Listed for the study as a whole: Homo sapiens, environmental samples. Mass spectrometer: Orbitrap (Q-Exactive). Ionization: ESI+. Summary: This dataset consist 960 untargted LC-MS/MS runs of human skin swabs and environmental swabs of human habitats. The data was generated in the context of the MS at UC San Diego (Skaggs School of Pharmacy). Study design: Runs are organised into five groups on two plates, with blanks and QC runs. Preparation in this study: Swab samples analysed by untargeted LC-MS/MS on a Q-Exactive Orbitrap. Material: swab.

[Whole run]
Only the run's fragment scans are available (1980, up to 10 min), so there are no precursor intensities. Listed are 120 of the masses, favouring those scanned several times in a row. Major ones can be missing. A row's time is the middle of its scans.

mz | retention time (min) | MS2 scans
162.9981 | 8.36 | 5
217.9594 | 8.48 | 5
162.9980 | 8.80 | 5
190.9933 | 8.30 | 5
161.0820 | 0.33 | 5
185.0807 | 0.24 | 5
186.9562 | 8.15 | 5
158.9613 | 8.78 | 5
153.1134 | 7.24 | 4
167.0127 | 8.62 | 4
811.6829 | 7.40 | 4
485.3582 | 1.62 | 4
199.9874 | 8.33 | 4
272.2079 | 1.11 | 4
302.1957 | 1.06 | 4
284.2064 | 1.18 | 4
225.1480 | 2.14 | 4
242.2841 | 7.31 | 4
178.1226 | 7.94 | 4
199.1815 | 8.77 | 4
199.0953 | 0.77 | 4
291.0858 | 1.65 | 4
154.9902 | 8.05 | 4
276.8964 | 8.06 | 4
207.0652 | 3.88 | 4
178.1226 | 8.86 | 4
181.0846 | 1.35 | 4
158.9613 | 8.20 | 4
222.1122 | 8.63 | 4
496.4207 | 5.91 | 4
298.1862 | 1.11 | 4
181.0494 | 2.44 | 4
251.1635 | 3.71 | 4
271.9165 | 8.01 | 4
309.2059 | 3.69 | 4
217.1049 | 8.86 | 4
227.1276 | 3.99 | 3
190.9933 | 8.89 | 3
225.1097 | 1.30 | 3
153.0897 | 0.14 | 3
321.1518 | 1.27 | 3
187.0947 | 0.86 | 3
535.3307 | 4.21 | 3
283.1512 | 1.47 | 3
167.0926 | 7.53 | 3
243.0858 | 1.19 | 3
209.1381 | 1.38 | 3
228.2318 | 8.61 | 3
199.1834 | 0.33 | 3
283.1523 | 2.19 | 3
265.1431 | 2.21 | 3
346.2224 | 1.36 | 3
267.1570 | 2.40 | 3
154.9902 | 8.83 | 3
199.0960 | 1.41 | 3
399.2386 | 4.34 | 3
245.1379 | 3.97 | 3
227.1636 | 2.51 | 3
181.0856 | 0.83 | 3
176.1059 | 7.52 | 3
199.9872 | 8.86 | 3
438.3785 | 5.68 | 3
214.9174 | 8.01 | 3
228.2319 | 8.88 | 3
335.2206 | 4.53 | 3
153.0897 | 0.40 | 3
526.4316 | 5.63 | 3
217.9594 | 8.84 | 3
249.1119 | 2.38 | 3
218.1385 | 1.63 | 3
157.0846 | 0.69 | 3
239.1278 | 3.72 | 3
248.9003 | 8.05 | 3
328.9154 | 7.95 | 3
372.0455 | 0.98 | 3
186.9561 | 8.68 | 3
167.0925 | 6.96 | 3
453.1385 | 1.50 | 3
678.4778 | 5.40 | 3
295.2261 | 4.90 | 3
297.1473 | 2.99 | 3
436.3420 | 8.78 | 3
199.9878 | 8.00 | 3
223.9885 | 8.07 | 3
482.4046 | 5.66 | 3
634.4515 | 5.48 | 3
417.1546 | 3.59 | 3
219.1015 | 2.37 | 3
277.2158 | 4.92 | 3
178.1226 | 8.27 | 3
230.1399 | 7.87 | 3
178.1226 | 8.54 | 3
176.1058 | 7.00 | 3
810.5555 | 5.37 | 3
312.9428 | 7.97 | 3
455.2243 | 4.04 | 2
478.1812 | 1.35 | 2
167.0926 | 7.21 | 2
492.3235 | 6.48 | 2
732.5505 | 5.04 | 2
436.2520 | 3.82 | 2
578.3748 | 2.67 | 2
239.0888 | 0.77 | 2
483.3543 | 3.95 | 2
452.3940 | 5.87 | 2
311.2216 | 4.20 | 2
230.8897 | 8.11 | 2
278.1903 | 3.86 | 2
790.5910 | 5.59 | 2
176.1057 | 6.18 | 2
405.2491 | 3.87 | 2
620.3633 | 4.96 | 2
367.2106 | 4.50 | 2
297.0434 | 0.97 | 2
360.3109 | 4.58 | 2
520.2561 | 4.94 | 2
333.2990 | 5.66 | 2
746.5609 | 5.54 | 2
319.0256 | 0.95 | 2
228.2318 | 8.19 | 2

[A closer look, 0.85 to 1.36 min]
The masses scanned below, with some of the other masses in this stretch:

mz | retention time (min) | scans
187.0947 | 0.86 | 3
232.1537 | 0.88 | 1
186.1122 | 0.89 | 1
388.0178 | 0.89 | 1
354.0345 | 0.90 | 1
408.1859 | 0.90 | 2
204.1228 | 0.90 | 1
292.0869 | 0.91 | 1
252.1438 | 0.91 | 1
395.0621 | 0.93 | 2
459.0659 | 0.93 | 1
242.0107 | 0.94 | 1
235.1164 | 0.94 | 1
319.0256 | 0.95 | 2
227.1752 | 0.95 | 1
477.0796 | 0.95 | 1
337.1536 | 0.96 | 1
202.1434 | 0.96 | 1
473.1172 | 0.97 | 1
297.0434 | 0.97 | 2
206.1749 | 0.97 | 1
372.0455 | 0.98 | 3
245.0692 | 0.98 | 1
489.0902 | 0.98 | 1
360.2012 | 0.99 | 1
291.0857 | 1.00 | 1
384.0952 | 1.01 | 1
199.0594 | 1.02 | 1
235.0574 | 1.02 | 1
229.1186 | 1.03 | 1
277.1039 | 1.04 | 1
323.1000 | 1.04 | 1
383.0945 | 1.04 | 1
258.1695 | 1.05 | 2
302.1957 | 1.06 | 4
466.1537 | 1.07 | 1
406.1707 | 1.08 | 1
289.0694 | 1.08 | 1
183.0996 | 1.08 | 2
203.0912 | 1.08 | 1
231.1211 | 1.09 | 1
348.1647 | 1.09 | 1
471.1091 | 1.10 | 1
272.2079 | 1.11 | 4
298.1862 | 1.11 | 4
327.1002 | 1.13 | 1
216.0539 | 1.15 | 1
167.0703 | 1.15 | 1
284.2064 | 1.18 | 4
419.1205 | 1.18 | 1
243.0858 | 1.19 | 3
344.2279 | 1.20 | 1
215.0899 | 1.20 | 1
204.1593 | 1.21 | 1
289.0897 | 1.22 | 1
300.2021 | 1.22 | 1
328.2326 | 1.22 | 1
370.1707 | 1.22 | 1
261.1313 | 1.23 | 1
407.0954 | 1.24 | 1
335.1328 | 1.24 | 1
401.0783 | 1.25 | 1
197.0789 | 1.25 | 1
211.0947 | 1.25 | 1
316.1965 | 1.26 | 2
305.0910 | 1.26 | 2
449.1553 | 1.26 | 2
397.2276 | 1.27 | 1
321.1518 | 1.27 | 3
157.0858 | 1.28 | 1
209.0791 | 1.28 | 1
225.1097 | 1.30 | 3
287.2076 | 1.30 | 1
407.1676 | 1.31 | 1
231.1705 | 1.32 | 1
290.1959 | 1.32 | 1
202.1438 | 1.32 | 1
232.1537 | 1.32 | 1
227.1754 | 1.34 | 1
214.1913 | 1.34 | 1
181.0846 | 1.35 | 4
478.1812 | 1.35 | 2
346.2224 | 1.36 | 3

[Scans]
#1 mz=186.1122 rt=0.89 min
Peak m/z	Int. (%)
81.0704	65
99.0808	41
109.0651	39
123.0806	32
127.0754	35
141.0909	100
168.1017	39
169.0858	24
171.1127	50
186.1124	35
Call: Ion formula C9H16NO3+; adduct and structure open. Estimated probability 0.98.
Peak assignments:
m/z 186.1124 precursor
m/z 169.0858 C9H13O3+ (loss of NH3)
m/z 168.1017 C9H14NO2+ (loss of H2O)
m/z 141.0909 C8H13O2+ (loss of CH3NO)
m/z 127.0754 C7H11O2+ (loss of C2H5NO)
m/z 123.0806 C8H11O+ (loss of CH5NO2)
m/z 109.0651 C7H9O+ (loss of C2H7NO2)
m/z 99.0808 C6H11O+ (loss of C3H5NO2)
m/z 81.0704 C6H9+

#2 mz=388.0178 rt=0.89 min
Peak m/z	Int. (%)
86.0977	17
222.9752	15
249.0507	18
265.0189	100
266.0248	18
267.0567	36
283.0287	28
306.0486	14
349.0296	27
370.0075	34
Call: Losses from the precursor: H2O to 370.0075. No formula scored well. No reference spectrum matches.

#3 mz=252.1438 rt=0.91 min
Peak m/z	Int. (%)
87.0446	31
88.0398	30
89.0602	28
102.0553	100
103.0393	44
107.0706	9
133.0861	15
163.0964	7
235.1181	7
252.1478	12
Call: Ion formula C10H22NO6+; adduct and structure open. Estimated probability 1.00. Class: Carboxylic acids and derivatives.
Peak assignments:
m/z 235.1181 C10H19O6+ (loss of NH3)
m/z 163.0964 C7H15O4+ (loss of C3H7NO2)
m/z 107.0706 C4H11O3+
m/z 103.0393 C4H7O3+
m/z 102.0553 C4H8NO2+
m/z 89.0602 C4H9O2+
m/z 88.0398 C3H6NO2+
m/z 87.0446 C4H7O2+

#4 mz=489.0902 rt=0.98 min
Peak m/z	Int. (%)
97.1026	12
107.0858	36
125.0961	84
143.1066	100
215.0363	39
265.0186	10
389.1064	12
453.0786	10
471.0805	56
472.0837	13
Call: Losses from the precursor: H2O to 471.0805. Fragments with one fitting formula: 143.1066 C8H15O2+, 125.0961 C8H13O+, 107.0858 C8H11+. No formula scored well. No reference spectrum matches.

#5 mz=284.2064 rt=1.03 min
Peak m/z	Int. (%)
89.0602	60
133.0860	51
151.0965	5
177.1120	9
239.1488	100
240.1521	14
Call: [M+NH4]+ of C12H26O6; best candidate, uncertain: 3,6,9,12,15-Pentaoxaheptadecan-1-ol, CCOCCOCCOCCOCCOCCO. Estimated probability 0.55.
Ranked candidates for C12H26O6 [M+NH4]+:
0.55 3,6,9,12,15-Pentaoxaheptadecan-1-ol, CCOCCOCCOCCOCCOCCO
0.45 something else
Peak assignments:
m/z 239.1488 C10H23O6+ (loss of C2H7N)
m/z 151.0965 C6H15O4+
m/z 89.0602 C4H9O2+

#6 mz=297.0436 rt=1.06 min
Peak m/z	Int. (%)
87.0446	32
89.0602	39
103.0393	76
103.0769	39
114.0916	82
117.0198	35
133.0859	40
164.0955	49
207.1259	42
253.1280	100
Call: Fragments with one fitting formula: 103.0393 C4H7O3+, 89.0602 C4H9O2+, 87.0446 C4H7O2+. No formula scored well. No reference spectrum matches.

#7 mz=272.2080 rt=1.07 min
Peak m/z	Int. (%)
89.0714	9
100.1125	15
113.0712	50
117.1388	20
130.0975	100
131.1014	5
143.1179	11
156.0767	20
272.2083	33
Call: Best ion formula, uncertain: C12H26N5O2+. Estimated probability 0.65.
Peak assignments:
m/z 272.2083 precursor
m/z 156.0767 C6H10N3O2+
m/z 143.1179 C7H15N2O+
m/z 130.0975 C5H12N3O+
m/z 117.1388 C6H17N2+
m/z 113.0712 C5H9N2O+
m/z 100.1125 C6H14N+
m/z 89.0714 C3H9N2O+

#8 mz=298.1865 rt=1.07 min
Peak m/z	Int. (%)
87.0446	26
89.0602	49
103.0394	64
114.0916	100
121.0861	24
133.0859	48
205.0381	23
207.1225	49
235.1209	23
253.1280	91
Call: Best ion formula, uncertain: C12H28NO7+. This scan alone may not settle the call. Estimated probability 0.90.
Peak assignments:
m/z 253.1280 C10H21O7+ (loss of C2H7N)
m/z 207.1225 C9H19O5+ (loss of C3H9NO2)
m/z 121.0861 C5H13O3+
m/z 103.0394 C4H7O3+
m/z 89.0602 C4H9O2+
m/z 87.0446 C4H7O2+

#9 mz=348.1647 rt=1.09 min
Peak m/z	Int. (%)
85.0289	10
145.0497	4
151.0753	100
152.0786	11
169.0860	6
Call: Formula C15H22O8, ion [M+NH4]+. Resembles Homovanillyl alcohol 4-O-glucoside (COc1cc(CCO)ccc1OC1OC(CO)C(O)C(O)C1O) but not peak for peak; possibly an isomer.
Peak assignments:
m/z 169.0860 C9H13O3+
m/z 151.0753 C9H11O2+
m/z 145.0497 C6H9O4+
m/z 85.0289 C4H5O2+

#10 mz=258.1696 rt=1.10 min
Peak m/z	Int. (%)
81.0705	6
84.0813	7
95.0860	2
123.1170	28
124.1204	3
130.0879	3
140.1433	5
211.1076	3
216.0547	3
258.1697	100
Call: C13H24NO4+; most likely C13H23NO4 as [M+H]+. No structure assigned. Estimated probability 0.90.
Ranked candidates for C13H23NO4 [M+H]+:
0.18 4-oxo-4-(2,2,6,6-tetramethylpiperidin-4-yl)oxybutanoic acid, CC1(C)CC(OC(=O)CCC(=O)O)CC(C)(C)N1
0.82 something else
Peak assignments:
m/z 258.1697 precursor
m/z 140.1433 C9H18N+
m/z 123.1170 C9H15+
m/z 95.0860 C7H11+
m/z 84.0813 C5H10N+
m/z 81.0705 C6H9+

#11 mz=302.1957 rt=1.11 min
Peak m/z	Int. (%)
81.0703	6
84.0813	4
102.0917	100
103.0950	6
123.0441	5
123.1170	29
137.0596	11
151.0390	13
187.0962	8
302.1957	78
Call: [M+H]+ of C15H27NO5, probably CC1(C)CC(OC(=O)CCC(=O)O)CC(C)(C)N1CCO. Estimated probability 0.71.
Ranked candidates for C15H27NO5 [M+H]+:
0.71 CC1(C)CC(OC(=O)CCC(=O)O)CC(C)(C)N1CCO
0.29 something else
Peak assignments:
m/z 302.1957 precursor
m/z 187.0962 C9H15O4+
m/z 151.0390 C8H7O3+
m/z 137.0596 C8H9O2+
m/z 123.1170 C9H15+
m/z 123.0441 C7H7O2+
m/z 102.0917 C5H12NO+
m/z 84.0813 C5H10N+ tetrahydropyridinium (piperidine type)
m/z 81.0703 C6H9+

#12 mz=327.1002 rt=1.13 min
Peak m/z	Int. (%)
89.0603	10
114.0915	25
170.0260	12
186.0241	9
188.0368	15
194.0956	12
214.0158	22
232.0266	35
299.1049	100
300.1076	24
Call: Losses from the precursor: CO to 299.1049. Fragments with one fitting formula: 114.0915 C6H12NO+, 89.0603 C4H9O2+. No formula scored well. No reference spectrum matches.

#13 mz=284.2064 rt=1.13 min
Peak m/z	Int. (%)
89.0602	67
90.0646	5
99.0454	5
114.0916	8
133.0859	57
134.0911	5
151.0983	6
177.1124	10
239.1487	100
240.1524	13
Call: [M+NH4]+ of C12H26O6; best candidate, uncertain: 3,6,9,12,15-Pentaoxaheptadecan-1-ol, CCOCCOCCOCCOCCOCCO. Estimated probability 0.54. Class: Organooxygen compounds.
Ranked candidates for C12H26O6 [M+NH4]+:
0.54 3,6,9,12,15-Pentaoxaheptadecan-1-ol, CCOCCOCCOCCOCCOCCO
0.46 something else
Peak assignments:
m/z 239.1487 C10H23O6+ (loss of C2H7N)
m/z 89.0602 C4H9O2+

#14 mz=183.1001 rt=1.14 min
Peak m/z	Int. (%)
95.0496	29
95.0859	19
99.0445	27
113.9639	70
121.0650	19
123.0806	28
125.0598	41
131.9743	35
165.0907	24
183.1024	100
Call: Losses from the precursor: H2O to 165.0907. Fragments with one fitting formula: 125.0598 C7H9O2+, 123.0806 C8H11O+, 121.0650 C8H9O+, 99.0445 C5H7O2+, 95.0859 C7H11+, 95.0496 C6H7O+. No formula scored well. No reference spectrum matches.

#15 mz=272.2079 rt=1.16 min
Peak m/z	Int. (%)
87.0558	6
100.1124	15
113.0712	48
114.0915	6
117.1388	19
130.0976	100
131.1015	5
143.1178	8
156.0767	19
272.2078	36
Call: Best ion formula, uncertain: C12H26N5O2+. Estimated probability 0.65.
Peak assignments:
m/z 272.2078 precursor
m/z 156.0767 C6H10N3O2+
m/z 143.1178 C7H15N2O+
m/z 130.0976 C5H12N3O+
m/z 117.1388 C6H17N2+
m/z 114.0915 C6H12NO+
m/z 113.0712 C5H9N2O+
m/z 100.1124 C6H14N+
m/z 87.0558 C3H7N2O+

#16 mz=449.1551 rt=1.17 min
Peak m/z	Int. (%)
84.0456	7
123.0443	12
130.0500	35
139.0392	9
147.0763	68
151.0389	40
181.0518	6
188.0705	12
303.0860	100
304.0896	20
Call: C21H25N2O9+; most likely C21H24N2O9 as [M+H]+. No structure assigned. Estimated probability 0.88.
Ranked candidates for C21H24N2O9 [M+H]+:
0.15 NC(=O)CCC(NCc1c(O)cc(O)c2c1OC(c1ccc(O)c(O)c1)C(O)C2)C(=O)O (in silico)
0.85 something else
Peak assignments:
m/z 303.0860 C16H15O6+
m/z 188.0705 C11H10NO2+
m/z 151.0389 C8H7O3+
m/z 147.0763 C5H11N2O3+
m/z 139.0392 C7H7O3+
m/z 130.0500 C5H8NO3+
m/z 123.0443 C7H7O2+

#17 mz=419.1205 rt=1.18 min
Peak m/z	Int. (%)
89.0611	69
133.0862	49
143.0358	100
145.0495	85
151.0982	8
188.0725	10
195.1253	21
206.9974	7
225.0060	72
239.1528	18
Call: Fragments with one fitting formula: 151.0982 C7H11N4+. No formula scored well. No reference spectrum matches.

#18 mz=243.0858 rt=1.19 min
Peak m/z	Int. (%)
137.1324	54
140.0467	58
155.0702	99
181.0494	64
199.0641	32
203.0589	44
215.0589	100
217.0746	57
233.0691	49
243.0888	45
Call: C11H15O6+; most likely C11H14O6 as [M+H]+. No structure assigned.

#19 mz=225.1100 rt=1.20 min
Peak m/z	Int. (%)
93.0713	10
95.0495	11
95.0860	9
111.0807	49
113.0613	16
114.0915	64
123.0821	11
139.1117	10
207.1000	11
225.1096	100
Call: Best ion formula, uncertain: C10H18NaO4+. Estimated probability 0.85.
Ranked candidates for C10H18O4 [M+Na]+:
0.12 Sebacic acid, O=C(O)CCCCCCCCC(=O)O
0.88 something else
Peak assignments:
m/z 225.1096 precursor
m/z 207.1000 C10H16NaO3+ (loss of H2O)
m/z 139.1117 C9H15O+ (loss of CH3NaO3)
m/z 111.0807 C7H11O+
m/z 95.0860 C7H11+
m/z 95.0495 C6H7O+

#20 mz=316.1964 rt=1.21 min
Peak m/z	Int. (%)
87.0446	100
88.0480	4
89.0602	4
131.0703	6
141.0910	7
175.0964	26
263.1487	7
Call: Best ion formula, uncertain: C12H30NO8+. Estimated probability 0.66.
Peak assignments:
m/z 263.1487 C12H23O6+ (loss of 2 H2O + NH3)
m/z 141.0910 C8H13O2+
m/z 131.0703 C6H11O3+
m/z 89.0602 C4H9O2+
m/z 87.0446 C4H7O2+

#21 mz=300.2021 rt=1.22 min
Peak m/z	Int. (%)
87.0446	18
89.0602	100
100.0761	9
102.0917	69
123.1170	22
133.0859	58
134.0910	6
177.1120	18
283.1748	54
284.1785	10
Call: Ion formula C12H30NO7+; adduct and structure open. Estimated probability 1.00.
Peak assignments:
m/z 283.1748 C12H27O7+ (loss of NH3)
m/z 123.1170 C9H15+
m/z 89.0602 C4H9O2+
m/z 87.0446 C4H7O2+

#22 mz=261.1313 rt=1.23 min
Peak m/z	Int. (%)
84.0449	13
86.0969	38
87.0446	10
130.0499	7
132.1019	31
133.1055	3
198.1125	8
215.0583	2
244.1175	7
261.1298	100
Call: Fragments with one fitting formula: 132.1019 C6H14NO2+, 86.0969 C5H12N+, 84.0449 C4H6NO+. No formula scored well. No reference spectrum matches.

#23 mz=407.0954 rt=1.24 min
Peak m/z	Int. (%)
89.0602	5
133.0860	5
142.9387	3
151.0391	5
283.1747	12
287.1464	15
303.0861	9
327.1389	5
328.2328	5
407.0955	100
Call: Losses from the precursor: SO3 to 327.1389. Fragments with one fitting formula: 89.0602 C4H9O2+. No formula scored well. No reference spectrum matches.

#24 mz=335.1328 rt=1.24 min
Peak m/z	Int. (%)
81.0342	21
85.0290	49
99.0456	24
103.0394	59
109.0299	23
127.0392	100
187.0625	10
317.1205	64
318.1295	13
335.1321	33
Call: Fragments with one fitting formula: 127.0392 C6H7O3+, 103.0394 C4H7O3+, 85.0290 C4H5O2+. No formula scored well. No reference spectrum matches.

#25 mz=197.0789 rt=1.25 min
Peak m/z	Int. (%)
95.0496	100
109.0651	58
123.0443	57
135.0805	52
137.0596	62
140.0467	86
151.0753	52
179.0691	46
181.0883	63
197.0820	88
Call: Losses from the precursor: H2O to 179.0691. Fragments with one fitting formula: 135.0805 C9H11O+, 123.0443 C7H7O2+. No formula scored well. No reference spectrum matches.

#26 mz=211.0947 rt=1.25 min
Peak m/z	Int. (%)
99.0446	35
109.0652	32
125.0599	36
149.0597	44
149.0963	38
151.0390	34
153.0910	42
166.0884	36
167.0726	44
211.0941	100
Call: Best ion formula, uncertain: C9H16NaO4+. This spectrum alone may not be enough to confirm it.

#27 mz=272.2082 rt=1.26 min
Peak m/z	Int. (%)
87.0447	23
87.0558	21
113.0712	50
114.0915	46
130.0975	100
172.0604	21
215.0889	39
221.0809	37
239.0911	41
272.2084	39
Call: Fragments with one fitting formula: 130.0975 C5H12N3O+, 113.0712 C5H9N2O+, 87.0558 C3H7N2O+. Ranked ion formulas (unconfirmed): C12H26N5O2+, score 0.09. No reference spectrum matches.

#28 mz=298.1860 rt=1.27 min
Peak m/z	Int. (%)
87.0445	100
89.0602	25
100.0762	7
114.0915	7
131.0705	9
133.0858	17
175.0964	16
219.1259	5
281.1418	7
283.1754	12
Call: C12H28NO7+; most likely C12H24O7 as [M+NH4]+. No structure assigned. Estimated probability 0.78.
Peak assignments:
m/z 131.0705 C6H11O3+
m/z 89.0602 C4H9O2+
m/z 87.0445 C4H7O2+

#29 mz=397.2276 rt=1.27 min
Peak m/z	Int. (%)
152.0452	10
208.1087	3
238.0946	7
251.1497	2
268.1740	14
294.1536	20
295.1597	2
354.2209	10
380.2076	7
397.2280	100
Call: Fragments with one fitting formula: 152.0452 C6H6N3O2+. No formula scored well. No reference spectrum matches.

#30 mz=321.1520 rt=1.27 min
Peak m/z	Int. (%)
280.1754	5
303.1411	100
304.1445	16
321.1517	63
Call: Losses from the precursor: H2O to 303.1411. Ranked ion formulas (unconfirmed): C18H25O3S+, score 0.10. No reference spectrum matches.

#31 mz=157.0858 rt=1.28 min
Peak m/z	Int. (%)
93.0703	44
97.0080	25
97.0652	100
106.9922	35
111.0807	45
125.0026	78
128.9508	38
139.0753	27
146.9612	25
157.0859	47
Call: C8H13O3+; most likely C8H12O3 as [M+H]+. No structure assigned.

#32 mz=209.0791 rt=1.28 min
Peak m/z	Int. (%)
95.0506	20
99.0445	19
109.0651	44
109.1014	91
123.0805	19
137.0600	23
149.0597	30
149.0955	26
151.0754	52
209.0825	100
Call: Fragments with one fitting formula: 123.0805 C8H11O+, 109.1014 C8H13+, 109.0651 C7H9O+, 99.0445 C5H7O2+. No formula scored well. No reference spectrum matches.

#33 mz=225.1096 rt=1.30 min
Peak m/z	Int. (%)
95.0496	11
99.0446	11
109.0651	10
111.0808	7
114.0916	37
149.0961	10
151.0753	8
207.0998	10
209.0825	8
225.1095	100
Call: Best ion formula, uncertain: C10H18NaO4+. This scan alone may not settle the call.

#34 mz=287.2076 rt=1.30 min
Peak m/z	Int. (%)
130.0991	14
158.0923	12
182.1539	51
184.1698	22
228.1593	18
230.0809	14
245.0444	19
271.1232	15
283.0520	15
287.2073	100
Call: Fragments with one fitting formula: 158.0923 C6H12N3O2+. No formula scored well. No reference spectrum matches.

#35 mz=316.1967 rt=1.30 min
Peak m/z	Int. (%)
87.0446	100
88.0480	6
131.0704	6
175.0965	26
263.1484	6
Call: Best ion formula, uncertain: C12H30NO8+. Another ion of the same compound would help confirm this. Estimated probability 0.81.
Peak assignments:
m/z 263.1484 C12H23O6+ (loss of 2 H2O + NH3)
m/z 131.0704 C6H11O3+
m/z 87.0446 C4H7O2+

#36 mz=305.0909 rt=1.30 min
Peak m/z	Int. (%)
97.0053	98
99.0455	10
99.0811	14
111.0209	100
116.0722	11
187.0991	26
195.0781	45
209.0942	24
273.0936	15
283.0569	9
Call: Best ion formula, uncertain: C9H23O7P2+. Estimated probability 0.65.
Peak assignments:
m/z 209.0942 C8H18O4P+ (loss of CH5O3P)
m/z 195.0781 C7H16O4P+
m/z 111.0209 C2H8O3P+
m/z 99.0811 C6H11O+
m/z 97.0053 CH6O3P+

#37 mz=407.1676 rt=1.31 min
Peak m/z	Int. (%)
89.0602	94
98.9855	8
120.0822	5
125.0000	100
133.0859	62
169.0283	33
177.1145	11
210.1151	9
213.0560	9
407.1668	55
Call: C14H32O11P+; most likely C14H31O11P as [M+H]+. No structure assigned. Estimated probability 0.99.
Ranked candidates for C14H31O11P [M+H]+:
0.20 O=P(O)(O)OCCOCCOCCOCCOCCOCCOCCO (in silico)
0.80 something else
Peak assignments:
m/z 407.1668 precursor
m/z 125.0000 C2H6O4P+
m/z 89.0602 C4H9O2+

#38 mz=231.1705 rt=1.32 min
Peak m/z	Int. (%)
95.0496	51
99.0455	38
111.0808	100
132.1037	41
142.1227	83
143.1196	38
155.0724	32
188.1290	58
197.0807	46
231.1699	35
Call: Ion formula C11H23N2O3+; adduct and structure open. This scan alone may not settle the call.

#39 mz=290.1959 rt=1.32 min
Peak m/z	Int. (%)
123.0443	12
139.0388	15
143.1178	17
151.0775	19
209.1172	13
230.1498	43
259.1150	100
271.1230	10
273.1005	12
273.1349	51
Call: Best ion formula, uncertain: C14H28NO5+. This scan alone may not settle the call. Some main peaks are unassigned, so the spectrum may be mixed.

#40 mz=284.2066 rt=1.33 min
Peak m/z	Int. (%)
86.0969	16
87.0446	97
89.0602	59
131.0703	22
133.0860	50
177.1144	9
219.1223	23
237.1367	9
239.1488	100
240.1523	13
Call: Best ion formula, uncertain: C12H30NO6+. Estimated probability 0.63.
Ranked candidates for C12H26O6 [M+NH4]+:
0.18 3,6,9,12,15-Pentaoxaheptadecan-1-ol, CCOCCOCCOCCOCCOCCO
0.03 CCOC(COCCOCCOCCO)OCC (in silico)
0.79 something else
Peak assignments:
m/z 239.1488 C10H23O6+ (loss of C2H7N)
m/z 131.0703 C6H11O3+
m/z 89.0602 C4H9O2+
m/z 87.0446 C4H7O2+

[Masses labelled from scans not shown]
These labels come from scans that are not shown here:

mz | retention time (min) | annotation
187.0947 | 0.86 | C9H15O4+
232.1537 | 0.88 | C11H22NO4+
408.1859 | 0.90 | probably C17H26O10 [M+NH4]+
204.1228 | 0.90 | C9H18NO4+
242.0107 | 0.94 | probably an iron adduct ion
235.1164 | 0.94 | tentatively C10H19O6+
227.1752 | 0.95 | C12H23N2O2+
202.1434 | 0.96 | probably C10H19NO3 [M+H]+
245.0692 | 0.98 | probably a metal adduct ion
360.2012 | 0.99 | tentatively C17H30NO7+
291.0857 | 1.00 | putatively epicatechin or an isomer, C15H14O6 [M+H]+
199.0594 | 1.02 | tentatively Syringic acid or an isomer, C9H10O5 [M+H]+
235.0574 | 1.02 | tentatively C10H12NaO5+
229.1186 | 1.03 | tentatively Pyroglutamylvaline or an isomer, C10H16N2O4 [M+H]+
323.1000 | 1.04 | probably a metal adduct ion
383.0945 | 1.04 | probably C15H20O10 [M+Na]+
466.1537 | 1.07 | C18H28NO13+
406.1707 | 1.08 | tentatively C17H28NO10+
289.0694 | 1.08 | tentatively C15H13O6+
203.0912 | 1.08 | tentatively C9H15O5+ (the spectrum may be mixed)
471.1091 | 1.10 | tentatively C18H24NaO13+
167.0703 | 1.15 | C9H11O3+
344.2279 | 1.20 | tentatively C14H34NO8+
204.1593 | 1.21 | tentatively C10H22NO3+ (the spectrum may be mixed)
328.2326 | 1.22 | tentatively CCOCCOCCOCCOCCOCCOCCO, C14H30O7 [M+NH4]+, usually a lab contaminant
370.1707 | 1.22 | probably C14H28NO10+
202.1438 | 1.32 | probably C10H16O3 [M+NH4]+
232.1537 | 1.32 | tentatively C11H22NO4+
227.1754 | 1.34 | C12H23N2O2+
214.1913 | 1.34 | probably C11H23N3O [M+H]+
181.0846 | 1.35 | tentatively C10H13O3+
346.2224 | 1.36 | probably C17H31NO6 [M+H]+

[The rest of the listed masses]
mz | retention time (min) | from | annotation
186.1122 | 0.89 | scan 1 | C9H16NO3+
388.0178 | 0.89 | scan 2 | unknown
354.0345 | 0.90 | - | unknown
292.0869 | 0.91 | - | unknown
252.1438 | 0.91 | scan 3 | C10H22NO6+
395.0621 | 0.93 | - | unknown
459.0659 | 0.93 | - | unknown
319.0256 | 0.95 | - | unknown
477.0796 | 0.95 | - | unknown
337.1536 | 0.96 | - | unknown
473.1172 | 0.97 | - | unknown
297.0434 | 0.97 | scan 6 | unknown
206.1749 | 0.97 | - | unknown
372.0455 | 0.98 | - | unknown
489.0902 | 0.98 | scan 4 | unknown
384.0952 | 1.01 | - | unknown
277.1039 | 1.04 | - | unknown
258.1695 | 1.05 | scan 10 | probably C13H23NO4 [M+H]+
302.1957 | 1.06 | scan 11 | likely CC1(C)CC(OC(=O)CCC(=O)O)CC(C)(C)N1CCO, C15H27NO5 [M+H]+, usually a lab contaminant
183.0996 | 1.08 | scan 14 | unknown
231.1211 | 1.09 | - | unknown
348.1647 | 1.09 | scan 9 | tentatively Homovanillyl alcohol 4-O-glucoside or an isomer, C15H22O8 [M+NH4]+
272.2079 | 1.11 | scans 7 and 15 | tentatively C12H26N5O2+
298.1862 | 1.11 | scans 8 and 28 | probably C12H24O7 [M+NH4]+
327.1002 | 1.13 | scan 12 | unknown
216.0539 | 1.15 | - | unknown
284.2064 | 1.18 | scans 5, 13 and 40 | tentatively 3,6,9,12,15-Pentaoxaheptadecan-1-ol, C12H26O6 [M+NH4]+, usually a lab contaminant
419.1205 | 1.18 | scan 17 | unknown
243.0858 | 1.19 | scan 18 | probably C11H14O6 [M+H]+
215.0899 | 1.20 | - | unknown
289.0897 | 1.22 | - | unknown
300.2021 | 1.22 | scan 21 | C12H30NO7+
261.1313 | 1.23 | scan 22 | unknown
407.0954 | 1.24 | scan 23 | unknown
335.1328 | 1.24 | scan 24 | unknown
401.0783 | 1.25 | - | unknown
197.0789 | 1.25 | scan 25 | unknown
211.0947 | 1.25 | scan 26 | tentatively C9H16NaO4+
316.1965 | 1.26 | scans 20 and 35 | tentatively C12H30NO8+
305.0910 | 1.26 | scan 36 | tentatively C9H23O7P2+
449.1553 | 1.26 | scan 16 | probably C21H24N2O9 [M+H]+
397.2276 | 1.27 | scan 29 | unknown
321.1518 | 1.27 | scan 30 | unknown
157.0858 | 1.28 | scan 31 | probably C8H12O3 [M+H]+
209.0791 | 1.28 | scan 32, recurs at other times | unknown (perhaps background, or a peak's tail)
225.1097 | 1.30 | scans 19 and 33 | tentatively C10H18NaO4+
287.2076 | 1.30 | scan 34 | unknown
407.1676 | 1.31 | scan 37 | probably C14H31O11P [M+H]+
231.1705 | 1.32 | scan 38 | probably C11H23N2O3+
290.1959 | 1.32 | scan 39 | tentatively C14H28NO5+ (the spectrum may be mixed)
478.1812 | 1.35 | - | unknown